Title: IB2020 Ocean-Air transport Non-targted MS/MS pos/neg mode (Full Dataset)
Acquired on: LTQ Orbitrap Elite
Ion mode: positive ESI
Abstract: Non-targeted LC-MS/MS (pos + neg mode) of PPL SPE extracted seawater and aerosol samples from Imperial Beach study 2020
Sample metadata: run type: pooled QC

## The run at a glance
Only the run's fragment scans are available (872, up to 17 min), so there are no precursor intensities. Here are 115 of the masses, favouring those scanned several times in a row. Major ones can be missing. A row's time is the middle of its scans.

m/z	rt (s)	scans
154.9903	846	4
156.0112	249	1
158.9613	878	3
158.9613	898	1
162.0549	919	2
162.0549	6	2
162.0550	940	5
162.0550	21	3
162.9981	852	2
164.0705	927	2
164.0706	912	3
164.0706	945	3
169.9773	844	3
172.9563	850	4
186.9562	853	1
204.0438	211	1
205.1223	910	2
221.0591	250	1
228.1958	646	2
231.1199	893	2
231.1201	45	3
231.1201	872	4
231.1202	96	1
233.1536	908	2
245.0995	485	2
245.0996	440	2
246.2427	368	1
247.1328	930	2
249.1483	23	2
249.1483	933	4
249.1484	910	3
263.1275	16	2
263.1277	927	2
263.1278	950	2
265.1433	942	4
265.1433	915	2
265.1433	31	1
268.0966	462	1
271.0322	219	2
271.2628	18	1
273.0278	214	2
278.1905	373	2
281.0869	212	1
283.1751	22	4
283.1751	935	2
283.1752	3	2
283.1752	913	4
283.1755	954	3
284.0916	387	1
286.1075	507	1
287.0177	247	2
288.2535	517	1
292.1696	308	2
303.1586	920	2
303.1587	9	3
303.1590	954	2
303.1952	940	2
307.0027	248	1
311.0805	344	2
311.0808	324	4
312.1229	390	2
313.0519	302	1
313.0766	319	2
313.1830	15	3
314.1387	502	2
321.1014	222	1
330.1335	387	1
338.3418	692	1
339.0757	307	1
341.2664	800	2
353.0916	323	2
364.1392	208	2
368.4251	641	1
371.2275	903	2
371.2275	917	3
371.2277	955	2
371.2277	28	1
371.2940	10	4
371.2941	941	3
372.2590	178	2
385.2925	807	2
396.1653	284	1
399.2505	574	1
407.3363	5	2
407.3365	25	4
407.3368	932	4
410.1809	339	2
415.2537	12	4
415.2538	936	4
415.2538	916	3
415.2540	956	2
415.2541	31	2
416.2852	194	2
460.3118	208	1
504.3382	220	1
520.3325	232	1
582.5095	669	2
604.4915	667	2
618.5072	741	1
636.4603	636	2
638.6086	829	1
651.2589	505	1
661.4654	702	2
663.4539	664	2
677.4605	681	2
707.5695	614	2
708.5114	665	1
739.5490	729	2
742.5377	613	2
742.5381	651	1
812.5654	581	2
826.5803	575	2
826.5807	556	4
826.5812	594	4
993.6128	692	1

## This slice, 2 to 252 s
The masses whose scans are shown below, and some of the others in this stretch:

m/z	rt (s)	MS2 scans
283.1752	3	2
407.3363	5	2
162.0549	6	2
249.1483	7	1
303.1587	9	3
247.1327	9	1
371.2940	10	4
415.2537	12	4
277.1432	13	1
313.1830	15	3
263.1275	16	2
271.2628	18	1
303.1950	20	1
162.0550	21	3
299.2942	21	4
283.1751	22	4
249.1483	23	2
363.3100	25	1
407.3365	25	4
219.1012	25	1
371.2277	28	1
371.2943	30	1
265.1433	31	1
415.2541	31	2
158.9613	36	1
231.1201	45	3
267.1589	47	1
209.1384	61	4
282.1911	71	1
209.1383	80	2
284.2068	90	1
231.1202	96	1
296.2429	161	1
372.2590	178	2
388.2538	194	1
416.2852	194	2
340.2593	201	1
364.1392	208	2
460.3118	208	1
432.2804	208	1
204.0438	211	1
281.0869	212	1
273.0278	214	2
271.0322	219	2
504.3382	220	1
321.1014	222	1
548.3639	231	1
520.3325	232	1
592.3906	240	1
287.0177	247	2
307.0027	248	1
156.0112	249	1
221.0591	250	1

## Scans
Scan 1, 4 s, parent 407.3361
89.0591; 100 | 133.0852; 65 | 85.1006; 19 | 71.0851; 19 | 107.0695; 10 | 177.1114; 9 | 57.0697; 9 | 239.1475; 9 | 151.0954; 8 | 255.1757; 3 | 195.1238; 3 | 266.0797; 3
Tentative: Laureth-5 (C22H46O6, [M+H]+), CCCCCCCCCCCCOCCOCCOCCOCCOCCO, or a close isomer. Chain isomers are possible.
Peaks:
- 57.0697 C4H9+
- 71.0851 C5H11+
- 85.1006 C6H13+
- 151.0954 C6H15O4+
- 239.1475 C10H23O6+

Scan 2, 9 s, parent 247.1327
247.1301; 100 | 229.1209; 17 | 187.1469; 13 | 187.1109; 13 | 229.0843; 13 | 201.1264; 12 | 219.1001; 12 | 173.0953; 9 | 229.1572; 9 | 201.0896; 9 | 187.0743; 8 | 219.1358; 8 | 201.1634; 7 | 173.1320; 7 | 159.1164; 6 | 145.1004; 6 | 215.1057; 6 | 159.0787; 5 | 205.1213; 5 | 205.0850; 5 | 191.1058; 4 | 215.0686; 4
Composition C15H19O3+; not identified further.
Peaks:
- 145.1004 C11H13+
- 159.0787 C11H11O+ (loss of C4H8O2)
- 159.1164 C12H15+ (loss of C3H4O3)
- 173.0953 C12H13O+ (loss of C3H6O2)
- 173.1320 C13H17+ (loss of C2H2O3)
- 187.0743 C12H11O2+ (loss of C3H8O)
- 187.1109 C13H15O+ (loss of C2H4O2)
- 191.1058 C12H15O2+ (loss of C3H4O)
- 201.0896 C13H13O2+ (loss of C2H6O)
- 201.1264 C14H17O+ (loss of CH2O2)
- 205.0850 C12H13O3+ (loss of C3H6)
- 205.1213 C13H17O2+ (loss of C2H2O)
- 215.1057 C14H15O2+ (loss of CH4O)
- 219.1001 C13H15O3+ (loss of C2H4)
- 219.1358 C14H19O2+ (loss of CO)
- 229.1209 C15H17O2+ (loss of H2O)
- 247.1301 precursor

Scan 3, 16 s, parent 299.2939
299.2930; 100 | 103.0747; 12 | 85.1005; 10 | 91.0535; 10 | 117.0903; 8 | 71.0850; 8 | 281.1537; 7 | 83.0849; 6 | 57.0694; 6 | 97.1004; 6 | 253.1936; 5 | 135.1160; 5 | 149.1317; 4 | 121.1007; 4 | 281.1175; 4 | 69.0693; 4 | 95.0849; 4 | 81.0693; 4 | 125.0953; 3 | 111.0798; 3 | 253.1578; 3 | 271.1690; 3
C19H39O2+; most likely C19H38O2 as [M+H]+. No structure assigned.
Structure candidates for C19H38O2 [M+H]+, most likely first:
- Methyl stearate, CCCCCCCCCCCCCCCCCC(=O)OC: 0.20
- something else: 0.80
Peaks:
- 57.0694 C4H9+
- 69.0693 C5H9+
- 71.0850 C5H11+
- 81.0693 C6H9+
- 83.0849 C6H11+
- 85.1005 C6H13+
- 95.0849 C7H11+
- 97.1004 C7H13+
- 103.0747 C5H11O2+
- 111.0798 C7H11O+
- 117.0903 C6H13O2+
- 121.1007 C9H13+
- 125.0953 C8H13O+
- 135.1160 C10H15+
- 149.1317 C11H17+
- 299.2930 precursor

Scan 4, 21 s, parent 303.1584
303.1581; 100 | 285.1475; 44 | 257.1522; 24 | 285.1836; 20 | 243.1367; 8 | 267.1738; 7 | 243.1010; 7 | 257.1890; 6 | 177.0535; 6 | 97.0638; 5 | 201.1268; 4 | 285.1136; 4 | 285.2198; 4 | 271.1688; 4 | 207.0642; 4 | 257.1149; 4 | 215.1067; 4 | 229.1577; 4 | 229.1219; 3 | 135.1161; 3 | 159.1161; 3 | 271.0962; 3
Composition C18H23O4+; not identified further. Possibly formed in the source.
Peaks:
- 97.0638 C6H9O+
- 135.1161 C10H15+
- 159.1161 C12H15+
- 177.0535 C10H9O3+
- 201.1268 C14H17O+
- 207.0642 C11H11O4+ (loss of C7H12)
- 229.1219 C15H17O2+ (loss of C3H6O2)
- 229.1577 C16H21O+ (loss of C2H2O3)
- 243.1010 C15H15O3+ (loss of C3H8O)
- 243.1367 C16H19O2+ (loss of C2H4O2)
- 257.1149 C16H17O3+ (loss of C2H6O)
- 257.1522 C17H21O2+ (loss of CH2O2)
- 285.1475 C18H21O3+ (loss of H2O)
- 303.1581 precursor

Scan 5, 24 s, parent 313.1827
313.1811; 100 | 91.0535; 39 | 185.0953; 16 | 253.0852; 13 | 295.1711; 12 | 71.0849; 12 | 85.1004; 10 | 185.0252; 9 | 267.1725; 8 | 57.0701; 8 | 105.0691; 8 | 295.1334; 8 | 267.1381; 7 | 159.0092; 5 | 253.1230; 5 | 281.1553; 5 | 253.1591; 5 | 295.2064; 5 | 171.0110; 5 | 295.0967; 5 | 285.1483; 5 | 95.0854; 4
C17H29O3S+; most likely C17H28O3S as [M+H]+. No structure assigned. Likely class: Benzene and substituted derivatives.
Peaks:
- 57.0701 C4H9+
- 71.0849 C5H11+
- 85.1004 C6H13+
- 91.0535 C7H7+
- 95.0854 C7H11+
- 105.0691 C8H9+
- 159.0092 C6H7O3S+
- 171.0110 C7H7O3S+
- 185.0252 C8H9O3S+
- 281.1553 C16H25O2S+ (loss of CH4O)
- 295.1711 C17H27O2S+ (loss of H2O)
- 313.1811 precursor

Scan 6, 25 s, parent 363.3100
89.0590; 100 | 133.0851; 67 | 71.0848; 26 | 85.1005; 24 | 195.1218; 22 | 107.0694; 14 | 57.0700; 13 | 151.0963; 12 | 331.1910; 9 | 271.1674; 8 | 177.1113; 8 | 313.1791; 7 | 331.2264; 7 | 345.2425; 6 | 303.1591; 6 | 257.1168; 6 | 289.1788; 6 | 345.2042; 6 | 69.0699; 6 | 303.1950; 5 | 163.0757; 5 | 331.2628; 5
[M+H]+ of C20H42O5. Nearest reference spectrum 3,6,9,12-Tetraoxatetracosan-1-ol, CCCCCCCCCCCCOCCOCCOCCOCCO; the fit is partial, so an isomer is as likely. The spectrum does not place double bonds or branches.
Peaks:
- 57.0700 C4H9+
- 69.0699 C5H9+
- 71.0848 C5H11+
- 85.1005 C6H13+
- 107.0694 C4H11O3+
- 151.0963 C6H15O4+
- 195.1218 C8H19O5+

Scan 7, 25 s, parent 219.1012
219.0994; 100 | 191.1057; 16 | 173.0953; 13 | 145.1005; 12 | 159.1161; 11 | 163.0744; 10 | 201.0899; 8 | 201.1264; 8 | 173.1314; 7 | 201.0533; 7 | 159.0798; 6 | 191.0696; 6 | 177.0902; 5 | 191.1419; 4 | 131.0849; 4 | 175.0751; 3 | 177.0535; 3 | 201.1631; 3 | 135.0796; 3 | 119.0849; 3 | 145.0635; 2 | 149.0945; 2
Composition C13H15O3+; not identified further.
Peaks:
- 119.0849 C9H11+
- 131.0849 C10H11+ (loss of C3H4O3)
- 135.0796 C9H11O+ (loss of C4H4O2)
- 145.0635 C10H9O+ (loss of C3H6O2)
- 145.1005 C11H13+ (loss of C2H2O3)
- 149.0945 C10H13O+ (loss of C3H2O2)
- 159.0798 C11H11O+ (loss of C2H4O2)
- 163.0744 C10H11O2+ (loss of C3H4O)
- 173.0953 C12H13O+ (loss of CH2O2)
- 175.0751 C11H11O2+ (loss of C2H4O)
- 177.0535 C10H9O3+ (loss of C3H6)
- 177.0902 C11H13O2+ (loss of C2H2O)
- 191.0696 C11H11O3+ (loss of C2H4)
- 191.1057 C12H15O2+ (loss of CO)
- 201.0899 C13H13O2+ (loss of H2O)
- 219.0994 precursor

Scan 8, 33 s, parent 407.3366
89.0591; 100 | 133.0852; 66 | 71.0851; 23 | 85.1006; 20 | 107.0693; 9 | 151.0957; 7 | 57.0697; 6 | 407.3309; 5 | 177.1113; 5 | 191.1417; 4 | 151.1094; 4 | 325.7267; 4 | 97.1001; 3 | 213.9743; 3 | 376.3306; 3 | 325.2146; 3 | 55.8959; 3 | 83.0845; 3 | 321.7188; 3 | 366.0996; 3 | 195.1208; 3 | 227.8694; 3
Formula C22H46O6, ion [M+H]+. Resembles Laureth-5 (CCCCCCCCCCCCOCCOCCOCCOCCOCCO) but not peak for peak; possibly an isomer. The spectrum does not place double bonds or branches.
Peaks:
- 57.0697 C4H9+
- 71.0851 C5H11+
- 83.0845 C6H11+
- 85.1006 C6H13+
- 97.1001 C7H13+
- 151.0957 C6H15O4+
- 195.1208 C8H19O5+
- 407.3309 precursor

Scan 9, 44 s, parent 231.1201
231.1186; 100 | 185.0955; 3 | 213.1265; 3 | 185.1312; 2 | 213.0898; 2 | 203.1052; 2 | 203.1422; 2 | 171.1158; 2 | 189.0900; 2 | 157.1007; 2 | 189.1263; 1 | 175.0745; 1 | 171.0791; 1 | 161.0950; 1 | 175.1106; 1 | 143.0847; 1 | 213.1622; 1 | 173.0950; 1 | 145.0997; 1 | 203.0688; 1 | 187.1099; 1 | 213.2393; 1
Tentative composition C9H20NaO5+. Another ion of the same compound would help confirm this.

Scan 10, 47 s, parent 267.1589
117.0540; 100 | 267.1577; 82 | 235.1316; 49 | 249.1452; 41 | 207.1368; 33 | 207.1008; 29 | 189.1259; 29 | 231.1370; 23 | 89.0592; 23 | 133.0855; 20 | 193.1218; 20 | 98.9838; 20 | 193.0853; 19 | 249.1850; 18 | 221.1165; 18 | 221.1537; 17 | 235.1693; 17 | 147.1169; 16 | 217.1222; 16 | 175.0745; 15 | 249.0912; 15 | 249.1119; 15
Composition C15H23O4+; not identified further.
Peaks:
- 117.0540 C5H9O3+
- 147.1169 C11H15+
- 189.1259 C13H17O+ (loss of C2H6O3)
- 193.0853 C11H13O3+ (loss of C4H10O)
- 193.1218 C12H17O2+ (loss of C3H6O2)
- 207.1008 C12H15O3+ (loss of C3H8O)
- 207.1368 C13H19O2+ (loss of C2H4O2)
- 221.1165 C13H17O3+ (loss of C2H6O)
- 231.1370 C15H19O2+ (loss of 2 H2O)
- 235.1316 C14H19O3+ (loss of CH4O)
- 267.1577 precursor

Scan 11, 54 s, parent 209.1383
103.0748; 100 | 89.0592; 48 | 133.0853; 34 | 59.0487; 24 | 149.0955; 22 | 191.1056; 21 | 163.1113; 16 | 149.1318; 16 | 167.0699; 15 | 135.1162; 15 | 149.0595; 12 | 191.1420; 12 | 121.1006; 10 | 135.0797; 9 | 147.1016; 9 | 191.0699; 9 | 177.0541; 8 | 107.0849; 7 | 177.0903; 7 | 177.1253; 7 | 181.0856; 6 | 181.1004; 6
C9H21O5+; most likely C9H20O5 as [M+H]+. No structure assigned.
Structure candidates for C9H20O5 [M+H]+, most likely first:
- COCCOCCOCCOCCO: 0.52
- something else: 0.48
Peaks:
- 59.0487 C3H7O+
- 89.0592 C4H9O2+
- 103.0748 C5H11O2+
- 107.0849 C8H11+
- 133.0853 C6H13O3+ (loss of C3H8O2)
- 147.1016 C7H15O3+ (loss of C2H6O2)

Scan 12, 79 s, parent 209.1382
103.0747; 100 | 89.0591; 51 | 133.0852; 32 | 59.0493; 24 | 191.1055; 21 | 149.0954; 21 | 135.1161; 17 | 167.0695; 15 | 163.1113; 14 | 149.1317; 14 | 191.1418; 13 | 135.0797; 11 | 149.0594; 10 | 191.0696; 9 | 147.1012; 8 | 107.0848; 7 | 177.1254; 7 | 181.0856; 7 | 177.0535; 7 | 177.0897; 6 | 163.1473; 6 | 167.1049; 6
C9H21O5+; most likely C9H20O5 as [M+H]+. No structure assigned. Likely class: Organooxygen compounds.
Structure candidates for C9H20O5 [M+H]+, most likely first:
- COCCOCCOCCOCCO: 0.52
- something else: 0.48
Peaks:
- 59.0493 C3H7O+
- 89.0591 C4H9O2+
- 103.0747 C5H11O2+
- 107.0848 C8H11+
- 133.0852 C6H13O3+ (loss of C3H8O2)
- 147.1012 C7H15O3+ (loss of C2H6O2)

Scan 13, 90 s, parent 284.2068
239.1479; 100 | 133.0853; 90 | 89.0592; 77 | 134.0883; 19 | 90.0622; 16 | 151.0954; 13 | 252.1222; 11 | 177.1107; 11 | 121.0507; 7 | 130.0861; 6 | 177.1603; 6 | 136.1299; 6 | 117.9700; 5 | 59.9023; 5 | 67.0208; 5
C12H30NO6+; most likely C12H26O6 as [M+NH4]+. No structure assigned.
Structure candidates for C12H26O6 [M+NH4]+, most likely first:
- 3,6,9,12,15-Pentaoxaheptadecan-1-ol, CCOCCOCCOCCOCCOCCO: 0.51
- something else: 0.49
Peaks:
- 89.0592 C4H9O2+
- 133.0853 C6H13O3+
- 151.0954 C6H15O4+
- 239.1479 C10H23O6+ (loss of C2H7N)

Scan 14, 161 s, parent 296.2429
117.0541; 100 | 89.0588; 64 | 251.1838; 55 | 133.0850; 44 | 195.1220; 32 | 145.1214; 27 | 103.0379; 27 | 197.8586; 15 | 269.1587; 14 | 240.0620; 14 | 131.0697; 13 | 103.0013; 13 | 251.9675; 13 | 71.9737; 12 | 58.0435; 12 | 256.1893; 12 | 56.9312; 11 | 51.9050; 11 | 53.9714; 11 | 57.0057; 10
Tentative composition C14H34NO5+.
Structure candidates for C14H30O5 [M+NH4]+, most likely first:
- CCCCOCCOCCOCC(OCC)OCC (in silico): 0.15
- something else: 0.85
Peaks:
- 89.0588 C4H9O2+
- 103.0379 C4H7O3+
- 117.0541 C5H9O3+
- 131.0697 C6H11O3+
- 133.0850 C6H13O3+
- 145.1214 C8H17O2+
- 195.1220 C8H19O5+
- 251.1838 C12H27O5+ (loss of C2H7N)

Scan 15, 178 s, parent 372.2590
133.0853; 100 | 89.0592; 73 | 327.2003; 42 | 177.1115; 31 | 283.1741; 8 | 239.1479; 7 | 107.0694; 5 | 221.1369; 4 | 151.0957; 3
C16H38NO8+; most likely C16H34O8 as [M+NH4]+. No structure assigned.
Structure candidates for C16H34O8 [M+NH4]+, most likely first:
- CCOCCOCCOCCOCCOCCOCCOCCO: 0.20
- something else: 0.80
Peaks:
- 89.0592 C4H9O2+
- 107.0694 C4H11O3+
- 133.0853 C6H13O3+
- 177.1115 C8H17O4+
- 239.1479 C10H23O6+
- 283.1741 C12H27O7+ (loss of C4H11NO)
- 327.2003 C14H31O8+ (loss of C2H7N)

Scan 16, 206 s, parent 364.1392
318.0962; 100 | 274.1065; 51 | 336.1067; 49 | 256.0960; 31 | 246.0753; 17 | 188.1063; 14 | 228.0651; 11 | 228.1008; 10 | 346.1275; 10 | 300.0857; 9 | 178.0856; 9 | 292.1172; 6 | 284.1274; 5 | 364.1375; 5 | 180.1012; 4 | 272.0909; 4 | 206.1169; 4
C18H22NO7+; most likely C18H21NO7 as [M+H]+. No structure assigned.
Peaks:
- 178.0856 C10H12NO2+
- 180.1012 C10H14NO2+
- 188.1063 C12H14NO+
- 228.0651 C13H10NO3+
- 228.1008 C14H14NO2+
- 246.0753 C13H12NO4+
- 256.0960 C15H14NO3+
- 274.1065 C15H16NO4+ (loss of C3H6O3)
- 284.1274 C17H18NO3+ (loss of CH4O4)
- 292.1172 C15H18NO5+ (loss of C3H4O2)
- 300.0857 C16H14NO5+
- 318.0962 C16H16NO6+ (loss of C2H6O)
- 336.1067 C16H18NO7+ (loss of C2H4)
- 346.1275 C18H20NO6+ (loss of H2O)
- 364.1375 precursor

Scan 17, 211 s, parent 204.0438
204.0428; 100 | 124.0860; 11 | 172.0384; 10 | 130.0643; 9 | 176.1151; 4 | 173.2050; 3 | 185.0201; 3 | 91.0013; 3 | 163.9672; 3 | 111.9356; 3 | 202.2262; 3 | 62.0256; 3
Neutral losses: SO3 to 124.0860. By mass alone: 130.0643 C9H8N+, 124.0860 C6H10N3+. Possible markers: 130.0643 (indole methylene). No formula scored well. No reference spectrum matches.

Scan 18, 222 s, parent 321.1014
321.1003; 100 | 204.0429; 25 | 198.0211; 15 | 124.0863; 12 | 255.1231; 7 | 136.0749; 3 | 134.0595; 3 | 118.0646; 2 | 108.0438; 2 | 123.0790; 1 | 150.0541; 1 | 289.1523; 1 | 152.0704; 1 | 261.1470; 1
N4-Acetylsulfamethazine, C14H16N4O3S, [M+H]+, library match (level 2). SMILES CC(O)=Nc1ccc(S(=O)(=O)Nc2nc(C)cc(C)n2)cc1.
Peaks:
- 118.0646 C8H8N+
- 123.0790 C8H11O+
- 124.0863 C6H10N3+ (*Nc1nc(C)cc(C)n1)
- 134.0595 C8H8NO+ (*c1ccc(N=C(C)O)cc1)
- 136.0749 C8H10NO+ (*c1ccc(N=C(C)O)cc1)
- 150.0541 C8H8NO2+
- 198.0211 C8H8NO3S+ (*S(=O)(=O)c1ccc(N=C(C)O)cc1)
- 204.0429 C6H10N3O3S+
- 255.1231 C14H15N4O+ (loss of H2O2S)
- 321.1003 precursor

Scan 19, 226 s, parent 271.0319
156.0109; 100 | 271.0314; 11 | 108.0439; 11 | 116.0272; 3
Best structure, with high confidence: sulfamethizole, Cc1nnc(NS(=O)(=O)c2ccc(N)cc2)s1 (C9H10N4O2S2, [M+H]+).
Structure candidates for C9H10N4O2S2 [M+H]+, most likely first:
- sulfamethizole, Cc1nnc(NS(=O)(=O)c2ccc(N)cc2)s1: 0.92
- something else: 0.08
Peaks:
- 108.0439 C6H6NO+
- 156.0109 C6H6NO2S+ (*S(=O)(=O)c1ccc(N)cc1)
- 271.0314 precursor

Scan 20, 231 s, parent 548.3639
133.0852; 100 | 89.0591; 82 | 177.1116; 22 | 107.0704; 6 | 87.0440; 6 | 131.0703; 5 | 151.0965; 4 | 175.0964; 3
C24H54NO12+; most likely C24H50O12 as [M+NH4]+. No structure assigned.
Structure candidates for C24H50O12 [M+NH4]+, most likely first:
- CCOCCOCCOCCOCCOCCOCCOCCOCCOCCOCCOCCO (in silico): 0.13
- something else: 0.87
Peaks:
- 87.0440 C4H7O2+
- 89.0591 C4H9O2+
- 107.0704 C4H11O3+
- 131.0703 C6H11O3+
- 133.0852 C6H13O3+
- 177.1116 C8H17O4+

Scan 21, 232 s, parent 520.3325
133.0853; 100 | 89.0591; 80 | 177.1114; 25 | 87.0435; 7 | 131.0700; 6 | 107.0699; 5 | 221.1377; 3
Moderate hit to undecaethylene glycol, OCCOCCOCCOCCOCCOCCOCCOCCOCCOCCOCCO; C22H46O12 as [M+NH4]+. The formula is firmer than the structure.
Peaks:
- 87.0435 C4H7O2+
- 89.0591 C4H9O2+
- 131.0700 C6H11O3+
- 133.0853 C6H13O3+
- 177.1114 C8H17O4+
- 221.1377 C10H21O5+

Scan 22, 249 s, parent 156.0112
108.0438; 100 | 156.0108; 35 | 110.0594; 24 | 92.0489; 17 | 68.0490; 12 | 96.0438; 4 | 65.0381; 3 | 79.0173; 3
Composition C6H6NO2S+; not identified further.
Peaks:
- 68.0490 C4H6N+ (loss of C2O2S)
- 92.0489 C6H6N+ (loss of O2S)
- 96.0438 C5H6NO+ (loss of COS)
- 108.0438 C6H6NO+ (loss of OS)
- 156.0108 precursor

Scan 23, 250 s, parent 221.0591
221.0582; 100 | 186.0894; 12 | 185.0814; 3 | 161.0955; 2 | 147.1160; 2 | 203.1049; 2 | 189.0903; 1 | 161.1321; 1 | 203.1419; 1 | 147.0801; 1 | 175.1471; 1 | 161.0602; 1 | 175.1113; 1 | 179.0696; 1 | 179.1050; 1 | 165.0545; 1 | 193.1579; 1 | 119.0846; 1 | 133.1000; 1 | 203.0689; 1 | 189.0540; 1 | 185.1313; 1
Tentative composition C10H10ClN4+.
Structure candidates for C10H9ClN4 [M+H]+, most likely first:
- 4-N-(5-chloropyrimidin-2-yl)benzene-1,4-diamine, Nc1ccc(Nc2ncc(Cl)cn2)cc1: 0.13
- Nc1ccc(Nc2nccc(Cl)n2)cc1 (in silico): 0.07
- something else: 0.80
Peaks:
- 185.0814 C10H9N4+ (loss of HCl)
- 186.0894 C10H10N4+•
- 221.0582 precursor

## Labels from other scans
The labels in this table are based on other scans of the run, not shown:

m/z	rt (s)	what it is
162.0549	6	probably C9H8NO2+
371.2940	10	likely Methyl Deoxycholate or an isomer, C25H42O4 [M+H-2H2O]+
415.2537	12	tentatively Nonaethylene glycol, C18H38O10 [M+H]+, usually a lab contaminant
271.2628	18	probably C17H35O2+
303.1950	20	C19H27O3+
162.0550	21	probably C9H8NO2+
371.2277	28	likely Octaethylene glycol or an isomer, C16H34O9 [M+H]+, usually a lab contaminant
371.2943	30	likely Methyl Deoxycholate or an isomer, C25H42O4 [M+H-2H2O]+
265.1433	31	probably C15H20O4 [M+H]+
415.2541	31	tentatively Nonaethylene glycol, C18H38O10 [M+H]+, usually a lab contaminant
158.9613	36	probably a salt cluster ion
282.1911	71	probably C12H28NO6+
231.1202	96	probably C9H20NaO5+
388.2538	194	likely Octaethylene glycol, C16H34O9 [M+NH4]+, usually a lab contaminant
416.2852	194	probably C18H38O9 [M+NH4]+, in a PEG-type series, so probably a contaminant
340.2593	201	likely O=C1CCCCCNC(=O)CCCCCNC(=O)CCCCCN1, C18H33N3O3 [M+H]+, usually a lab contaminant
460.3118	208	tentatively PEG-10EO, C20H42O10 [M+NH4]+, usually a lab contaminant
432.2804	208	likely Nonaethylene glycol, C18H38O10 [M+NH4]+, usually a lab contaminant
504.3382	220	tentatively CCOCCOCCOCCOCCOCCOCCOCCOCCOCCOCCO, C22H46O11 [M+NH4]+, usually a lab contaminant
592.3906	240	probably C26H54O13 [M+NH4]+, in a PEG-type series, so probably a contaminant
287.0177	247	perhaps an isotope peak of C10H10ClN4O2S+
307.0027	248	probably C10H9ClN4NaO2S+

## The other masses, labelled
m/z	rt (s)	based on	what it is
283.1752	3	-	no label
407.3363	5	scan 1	tentatively Laureth-5 or an isomer, C22H46O6 [M+H]+, usually a lab contaminant
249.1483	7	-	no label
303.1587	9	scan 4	C18H23O4+
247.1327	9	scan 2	C15H19O3+
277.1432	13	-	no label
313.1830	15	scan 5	probably C17H28O3S [M+H]+
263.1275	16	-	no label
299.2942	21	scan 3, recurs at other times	probably C19H38O2 [M+H]+ (perhaps background, or a peak's tail)
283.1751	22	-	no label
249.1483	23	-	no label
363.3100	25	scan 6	tentatively 3,6,9,12-Tetraoxatetracosan-1-ol or an isomer, C20H42O5 [M+H]+, usually a lab contaminant
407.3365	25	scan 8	tentatively Laureth-5 or an isomer, C22H46O6 [M+H]+, usually a lab contaminant
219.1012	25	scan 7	C13H15O3+
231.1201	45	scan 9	tentatively C9H20NaO5+
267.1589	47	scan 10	C15H23O4+
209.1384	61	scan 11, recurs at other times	probably C9H20O5 [M+H]+ (perhaps background, or a peak's tail)
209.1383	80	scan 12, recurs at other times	probably C9H20O5 [M+H]+ (perhaps background, or a peak's tail)
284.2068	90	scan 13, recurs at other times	probably C12H26O6 [M+NH4]+ (perhaps background, or a peak's tail)
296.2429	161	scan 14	tentatively C14H34NO5+
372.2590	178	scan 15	probably C16H34O8 [M+NH4]+, in a PEG-type series, so probably a contaminant
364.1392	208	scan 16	probably C18H21NO7 [M+H]+
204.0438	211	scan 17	no label
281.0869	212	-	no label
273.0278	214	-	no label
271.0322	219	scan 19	sulfamethizole, C9H10N4O2S2 [M+H]+, often an added standard
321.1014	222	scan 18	putatively N4-Acetylsulfamethazine, C14H16N4O3S [M+H]+
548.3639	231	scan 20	probably C24H50O12 [M+NH4]+, in a PEG-type series, so probably a contaminant
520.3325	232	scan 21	tentatively undecaethylene glycol or an isomer, C22H46O12 [M+NH4]+, usually a lab contaminant
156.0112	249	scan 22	C6H6NO2S+
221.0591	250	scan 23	tentatively C10H10ClN4+